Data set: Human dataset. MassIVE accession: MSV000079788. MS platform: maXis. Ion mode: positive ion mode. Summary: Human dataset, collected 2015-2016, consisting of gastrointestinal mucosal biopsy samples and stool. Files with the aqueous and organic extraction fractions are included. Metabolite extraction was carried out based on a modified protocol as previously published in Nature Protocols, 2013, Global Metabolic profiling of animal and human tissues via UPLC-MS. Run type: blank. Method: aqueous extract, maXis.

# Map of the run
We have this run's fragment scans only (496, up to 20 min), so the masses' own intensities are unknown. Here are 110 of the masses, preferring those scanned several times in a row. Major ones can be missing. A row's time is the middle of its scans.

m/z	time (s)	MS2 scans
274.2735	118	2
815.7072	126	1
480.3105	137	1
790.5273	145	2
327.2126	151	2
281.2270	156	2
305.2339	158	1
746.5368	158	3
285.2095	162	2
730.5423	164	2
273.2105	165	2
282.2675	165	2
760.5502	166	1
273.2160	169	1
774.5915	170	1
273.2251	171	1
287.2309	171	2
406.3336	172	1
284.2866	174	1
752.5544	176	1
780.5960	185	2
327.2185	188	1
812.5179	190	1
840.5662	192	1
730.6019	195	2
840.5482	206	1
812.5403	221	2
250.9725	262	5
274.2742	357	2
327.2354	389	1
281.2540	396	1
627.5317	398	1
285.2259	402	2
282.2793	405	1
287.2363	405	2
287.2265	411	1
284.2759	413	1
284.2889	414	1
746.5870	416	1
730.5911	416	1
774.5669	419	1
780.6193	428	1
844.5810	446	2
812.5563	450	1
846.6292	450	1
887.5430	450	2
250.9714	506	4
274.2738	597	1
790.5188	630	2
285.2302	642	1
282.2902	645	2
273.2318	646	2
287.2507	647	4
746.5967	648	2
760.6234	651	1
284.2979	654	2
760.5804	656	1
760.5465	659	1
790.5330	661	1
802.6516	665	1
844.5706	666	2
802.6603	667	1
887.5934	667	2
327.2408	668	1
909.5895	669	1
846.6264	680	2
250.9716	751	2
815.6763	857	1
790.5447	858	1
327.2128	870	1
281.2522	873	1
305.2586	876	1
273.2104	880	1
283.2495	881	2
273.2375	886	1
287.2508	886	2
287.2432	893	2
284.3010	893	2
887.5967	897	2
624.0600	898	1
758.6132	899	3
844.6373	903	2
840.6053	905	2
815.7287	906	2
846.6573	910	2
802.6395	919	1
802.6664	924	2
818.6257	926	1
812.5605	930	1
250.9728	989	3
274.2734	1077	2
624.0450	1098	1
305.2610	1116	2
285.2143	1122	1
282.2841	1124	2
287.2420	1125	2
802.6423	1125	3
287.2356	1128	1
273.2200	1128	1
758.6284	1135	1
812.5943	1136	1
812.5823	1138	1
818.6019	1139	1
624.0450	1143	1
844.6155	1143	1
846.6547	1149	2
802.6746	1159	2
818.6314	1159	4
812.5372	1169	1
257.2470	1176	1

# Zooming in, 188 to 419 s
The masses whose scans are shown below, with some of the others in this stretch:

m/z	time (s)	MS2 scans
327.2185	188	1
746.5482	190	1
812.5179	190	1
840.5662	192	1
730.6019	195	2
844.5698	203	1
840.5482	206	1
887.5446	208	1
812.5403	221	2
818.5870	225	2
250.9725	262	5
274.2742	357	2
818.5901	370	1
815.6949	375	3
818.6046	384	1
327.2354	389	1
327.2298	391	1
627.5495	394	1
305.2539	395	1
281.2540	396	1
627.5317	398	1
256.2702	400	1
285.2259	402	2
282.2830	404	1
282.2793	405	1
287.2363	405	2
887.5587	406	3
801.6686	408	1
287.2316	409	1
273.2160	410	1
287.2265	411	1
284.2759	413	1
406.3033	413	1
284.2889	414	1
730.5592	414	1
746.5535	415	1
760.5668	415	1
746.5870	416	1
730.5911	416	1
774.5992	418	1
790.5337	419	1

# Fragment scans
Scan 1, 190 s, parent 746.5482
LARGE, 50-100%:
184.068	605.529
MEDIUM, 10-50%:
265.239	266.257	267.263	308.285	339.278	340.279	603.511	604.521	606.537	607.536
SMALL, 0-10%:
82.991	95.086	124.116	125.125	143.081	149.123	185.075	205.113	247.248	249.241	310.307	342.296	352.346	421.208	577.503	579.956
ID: Mass differences fit C2H8NO4P to 605.529. Low-mass fragments fit 95.086 C7H11+. No confident formula. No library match.

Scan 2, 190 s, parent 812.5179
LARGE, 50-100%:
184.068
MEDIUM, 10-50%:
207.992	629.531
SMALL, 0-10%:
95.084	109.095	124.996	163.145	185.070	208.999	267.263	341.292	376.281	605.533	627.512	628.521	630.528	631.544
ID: Ion formula probably C47H75NO8P+. Some main peaks are unassigned, so the spectrum may be mixed.

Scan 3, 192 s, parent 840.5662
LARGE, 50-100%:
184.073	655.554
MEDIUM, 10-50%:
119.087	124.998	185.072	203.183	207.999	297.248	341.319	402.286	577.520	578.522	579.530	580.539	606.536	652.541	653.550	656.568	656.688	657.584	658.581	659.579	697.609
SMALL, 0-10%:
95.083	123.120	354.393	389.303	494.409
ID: Tentatively the lipid PS 40:4 (C46H82NO10P, [M+H]+).
Peaks:
  659.579 C39H79O7+
  657.584 C43H77O4+
  656.568 C39H79NO4P+
  652.541 C39H75NO4P+
  579.530 C37H71O4+
  578.522 C33H73NO4P+
  577.520 C37H69O4+
  402.286 C21H40NO6+
  389.303 C25H41O3+
  341.319 C25H41+
  207.999 C5H7NO6P+
  184.073 C5H15NO4P+

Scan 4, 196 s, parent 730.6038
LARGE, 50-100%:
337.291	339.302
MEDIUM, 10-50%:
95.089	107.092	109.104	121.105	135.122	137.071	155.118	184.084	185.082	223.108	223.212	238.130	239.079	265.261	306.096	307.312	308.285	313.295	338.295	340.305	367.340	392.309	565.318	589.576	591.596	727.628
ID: Low-mass fragments fit 155.118 C8H15N2O+. No confident formula. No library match.

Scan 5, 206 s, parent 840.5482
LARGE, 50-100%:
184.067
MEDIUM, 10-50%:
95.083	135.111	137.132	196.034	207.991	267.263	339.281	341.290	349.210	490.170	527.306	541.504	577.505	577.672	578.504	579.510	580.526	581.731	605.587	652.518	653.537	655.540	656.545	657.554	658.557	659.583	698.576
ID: Low-mass fragments fit 137.132 C10H17+, 135.111 C5H15N2O2+. No confident formula. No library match.

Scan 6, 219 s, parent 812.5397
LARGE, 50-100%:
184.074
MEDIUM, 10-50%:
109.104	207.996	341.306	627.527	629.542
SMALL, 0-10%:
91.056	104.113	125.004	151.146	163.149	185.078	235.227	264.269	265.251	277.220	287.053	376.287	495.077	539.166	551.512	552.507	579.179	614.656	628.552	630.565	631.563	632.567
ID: C44H79NO10P+; most likely C44H78NO10P as [M+H]+. No structure assigned. Likely class: Glycerophospholipids.
Peaks:
  631.563 C41H75O4+
  265.251 C18H33O+
  264.269 C18H34N+
  163.149 C12H19+

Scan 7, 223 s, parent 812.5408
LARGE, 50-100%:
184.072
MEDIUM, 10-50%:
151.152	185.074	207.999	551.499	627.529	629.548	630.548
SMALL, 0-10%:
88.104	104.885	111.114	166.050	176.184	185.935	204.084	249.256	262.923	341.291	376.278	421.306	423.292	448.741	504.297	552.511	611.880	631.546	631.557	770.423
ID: Likely the lipid PS 38:4 (C44H78NO10P, [M+H]+).
Peaks:
  629.548 C41H73O4+
  552.511 C38H66NO+
  551.499 C35H67O4+
  504.297 C28H42NO7+
  249.256 C18H33+
  207.999 C5H7NO6P+
  184.072 C5H15NO4P+
  166.050 C8H8NO3+

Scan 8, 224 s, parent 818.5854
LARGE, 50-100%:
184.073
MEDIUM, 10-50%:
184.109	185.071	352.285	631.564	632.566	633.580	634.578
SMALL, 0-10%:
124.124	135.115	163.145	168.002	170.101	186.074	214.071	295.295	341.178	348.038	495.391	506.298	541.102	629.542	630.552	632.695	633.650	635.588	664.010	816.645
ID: C44H85NO10P+; most likely C44H84NO10P as [M+H]+. No structure assigned.
Peaks:
  634.578 C40H76NO4+
  633.650 C43H85O2+
  633.580 C41H77O4+
  631.564 C41H75O4+
  630.552 C37H77NO4P+
  352.285 C21H38NO3+
  214.071 C9H12NO5+
  184.109 C6H19NO3P+
  184.073 C5H15NO4P+
  135.115 C10H15+

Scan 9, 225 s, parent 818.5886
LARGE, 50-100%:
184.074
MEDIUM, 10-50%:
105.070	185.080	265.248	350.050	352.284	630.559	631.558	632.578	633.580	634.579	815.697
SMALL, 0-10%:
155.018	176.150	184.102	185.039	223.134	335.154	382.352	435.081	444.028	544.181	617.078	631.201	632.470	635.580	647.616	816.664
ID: [M+H]+ of PS 38:1, C44H84NO10P (rule-based lipid annotation).
Peaks:
  633.580 C41H77O4+
  632.578 C37H78NO6+
  630.559 C37H77NO4P+
  352.284 C21H38NO3+
  185.080 C9H13O4+
  105.070 C8H9+

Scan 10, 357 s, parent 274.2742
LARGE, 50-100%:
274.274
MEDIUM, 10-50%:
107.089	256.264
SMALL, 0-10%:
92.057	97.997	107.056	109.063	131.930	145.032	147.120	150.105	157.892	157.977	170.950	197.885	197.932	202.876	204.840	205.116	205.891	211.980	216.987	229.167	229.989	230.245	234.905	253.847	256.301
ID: Ion formula probably C16H36NO2+.

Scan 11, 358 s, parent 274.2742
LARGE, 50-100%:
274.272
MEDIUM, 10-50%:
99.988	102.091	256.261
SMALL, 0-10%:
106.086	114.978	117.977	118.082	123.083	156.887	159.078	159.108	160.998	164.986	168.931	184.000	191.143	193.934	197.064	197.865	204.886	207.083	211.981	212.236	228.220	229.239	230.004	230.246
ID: Ion formula probably C16H36NO2+.

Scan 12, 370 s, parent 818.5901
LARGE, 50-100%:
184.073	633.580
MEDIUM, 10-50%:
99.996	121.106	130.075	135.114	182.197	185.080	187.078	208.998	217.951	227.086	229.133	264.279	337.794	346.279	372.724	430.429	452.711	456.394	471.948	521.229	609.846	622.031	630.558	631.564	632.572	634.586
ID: PS 38:1, C44H84NO10P, [M+H]+; phosphatidylserine by its class-specific fragments.
Peaks:
  633.580 C41H77O4+
  632.572 C37H79NO4P+
  631.564 C41H75O4+
  630.558 C37H77NO4P+
  227.086 C18H11+
  208.998 C9H6O4P+
  185.080 C9H13O4+

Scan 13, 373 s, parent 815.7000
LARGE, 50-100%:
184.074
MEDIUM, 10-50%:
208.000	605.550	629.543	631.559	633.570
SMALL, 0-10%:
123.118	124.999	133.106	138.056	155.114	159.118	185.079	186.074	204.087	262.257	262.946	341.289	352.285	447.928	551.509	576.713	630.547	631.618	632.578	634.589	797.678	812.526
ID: SM 42:1;O2, C47H95N2O6P, [M+H]+; sphingomyelin by its class-specific fragments.
Peaks:
  633.570 C36H78N2O4P+
  352.285 C21H38NO3+
  208.000 C5H7NO6P+

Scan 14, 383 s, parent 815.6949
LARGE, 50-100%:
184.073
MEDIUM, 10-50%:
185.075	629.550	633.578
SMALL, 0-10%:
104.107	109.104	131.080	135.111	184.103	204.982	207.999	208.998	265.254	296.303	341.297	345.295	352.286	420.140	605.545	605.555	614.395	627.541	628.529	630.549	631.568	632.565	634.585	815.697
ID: SM 42:1;O2, C47H95N2O6P, [M+H]+; sphingomyelin by its class-specific fragments.
Peaks:
  815.697 C47H96N2O6P+ precursor
  207.999 C5H7NO6P+
  184.073 C5H15NO4P+

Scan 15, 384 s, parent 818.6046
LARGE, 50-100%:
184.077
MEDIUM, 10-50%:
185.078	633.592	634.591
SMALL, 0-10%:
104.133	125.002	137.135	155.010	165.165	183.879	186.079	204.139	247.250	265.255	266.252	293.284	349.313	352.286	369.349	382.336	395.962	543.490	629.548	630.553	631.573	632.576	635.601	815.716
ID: Ion formula C48H85NO7P+; adduct and structure open.

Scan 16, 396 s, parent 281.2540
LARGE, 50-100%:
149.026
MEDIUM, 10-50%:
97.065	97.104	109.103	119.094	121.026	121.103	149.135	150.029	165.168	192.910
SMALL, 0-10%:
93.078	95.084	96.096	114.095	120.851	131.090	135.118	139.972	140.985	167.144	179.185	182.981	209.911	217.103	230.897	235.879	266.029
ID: No confident formula. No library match.

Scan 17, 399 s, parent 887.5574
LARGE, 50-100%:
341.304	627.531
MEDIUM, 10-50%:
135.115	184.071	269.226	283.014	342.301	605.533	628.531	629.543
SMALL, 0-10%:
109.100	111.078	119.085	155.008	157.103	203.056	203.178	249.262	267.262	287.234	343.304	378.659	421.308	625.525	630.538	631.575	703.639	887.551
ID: C47H84O13P+; most likely C47H83O13P as [M+H]+. No structure assigned. Likely class: Glycerophospholipids.
Peaks:
  627.531 C41H71O4+
  625.525 C38H74O4P+
  605.533 C35H73O7+
  341.304 C21H41O3+
  287.234 C20H31O+
  283.014 C15H8O4P+
  269.226 C20H29+
  203.178 C15H23+
  135.115 C10H15+
  119.085 C9H11+
  109.100 C8H13+

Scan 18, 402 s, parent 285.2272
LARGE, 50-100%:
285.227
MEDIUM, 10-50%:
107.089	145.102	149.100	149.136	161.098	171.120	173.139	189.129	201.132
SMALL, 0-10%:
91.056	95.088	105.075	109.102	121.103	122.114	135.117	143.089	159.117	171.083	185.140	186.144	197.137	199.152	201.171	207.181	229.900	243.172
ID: Mass differences fit C6H6 to 207.181. Low-mass fragments fit 109.102 C8H13+. No confident formula. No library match.

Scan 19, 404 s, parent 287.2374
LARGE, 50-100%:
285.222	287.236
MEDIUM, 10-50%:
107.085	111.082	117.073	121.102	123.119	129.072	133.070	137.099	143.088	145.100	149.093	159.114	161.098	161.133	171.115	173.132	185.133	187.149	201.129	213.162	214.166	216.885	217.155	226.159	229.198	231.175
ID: Ion formula probably C20H31O+.

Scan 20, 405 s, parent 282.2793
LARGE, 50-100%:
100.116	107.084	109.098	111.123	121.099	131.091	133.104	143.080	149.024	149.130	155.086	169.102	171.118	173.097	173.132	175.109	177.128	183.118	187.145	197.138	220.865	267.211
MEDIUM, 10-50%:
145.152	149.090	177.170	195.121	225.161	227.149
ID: Ion formula probably C18H36NO+. The call may need more than this one scan. Some main peaks are unassigned, so the spectrum may be mixed.

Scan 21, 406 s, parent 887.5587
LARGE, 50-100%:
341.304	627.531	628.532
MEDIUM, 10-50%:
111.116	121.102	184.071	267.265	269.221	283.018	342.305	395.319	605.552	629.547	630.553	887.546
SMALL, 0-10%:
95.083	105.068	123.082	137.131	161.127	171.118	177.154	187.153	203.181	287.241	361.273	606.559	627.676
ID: C47H84O13P+; most likely C47H83O13P as [M+H]+. No structure assigned. Likely class: Glycerophospholipids. A better scan would help confirm this.
Peaks:
  629.547 C41H73O4+
  627.531 C41H71O4+
  605.552 C39H73O4+
  361.273 C23H37O3+
  341.304 C21H41O3+
  137.131 C10H17+
  121.102 C9H13+
  111.116 C8H15+
  105.068 C8H9+

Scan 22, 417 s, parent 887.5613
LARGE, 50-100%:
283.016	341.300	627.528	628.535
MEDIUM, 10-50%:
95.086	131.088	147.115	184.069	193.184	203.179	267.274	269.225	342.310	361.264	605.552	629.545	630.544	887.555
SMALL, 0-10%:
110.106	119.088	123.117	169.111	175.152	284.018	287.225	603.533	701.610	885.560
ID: Low-mass fragments fit 123.117 C9H15+, 95.086 C7H11+. No confident formula. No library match.

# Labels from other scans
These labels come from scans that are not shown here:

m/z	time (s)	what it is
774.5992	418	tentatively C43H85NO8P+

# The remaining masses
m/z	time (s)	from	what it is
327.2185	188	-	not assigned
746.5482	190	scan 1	not assigned
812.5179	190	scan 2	tentatively C47H75NO8P+ (the spectrum may be mixed)
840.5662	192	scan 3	tentatively PS 40:4, C46H82NO10P [M+H]+
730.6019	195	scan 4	not assigned
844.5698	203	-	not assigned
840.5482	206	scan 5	not assigned
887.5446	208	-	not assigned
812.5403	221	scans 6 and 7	likely PS 38:4, C44H78NO10P [M+H]+
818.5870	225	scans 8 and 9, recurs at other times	PS 38:1, C44H84NO10P [M+H]+ (perhaps background, or a peak's tail)
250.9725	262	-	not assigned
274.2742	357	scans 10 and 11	tentatively C16H36NO2+
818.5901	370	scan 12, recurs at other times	PS 38:1, C44H84NO10P [M+H]+ (perhaps background, or a peak's tail)
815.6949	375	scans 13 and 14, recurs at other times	SM 42:1;O2, C47H95N2O6P [M+H]+ (perhaps background, or a peak's tail)
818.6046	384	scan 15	probably C48H85NO7P+
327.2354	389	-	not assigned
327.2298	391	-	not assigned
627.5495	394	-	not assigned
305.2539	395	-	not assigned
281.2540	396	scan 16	not assigned
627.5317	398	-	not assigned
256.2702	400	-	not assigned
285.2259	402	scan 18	not assigned
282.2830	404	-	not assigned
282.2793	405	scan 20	tentatively C18H36NO+ (the spectrum may be mixed)
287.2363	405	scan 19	tentatively C20H31O+
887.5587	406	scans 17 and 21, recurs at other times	probably C47H83O13P [M+H]+ (perhaps background, or a peak's tail)
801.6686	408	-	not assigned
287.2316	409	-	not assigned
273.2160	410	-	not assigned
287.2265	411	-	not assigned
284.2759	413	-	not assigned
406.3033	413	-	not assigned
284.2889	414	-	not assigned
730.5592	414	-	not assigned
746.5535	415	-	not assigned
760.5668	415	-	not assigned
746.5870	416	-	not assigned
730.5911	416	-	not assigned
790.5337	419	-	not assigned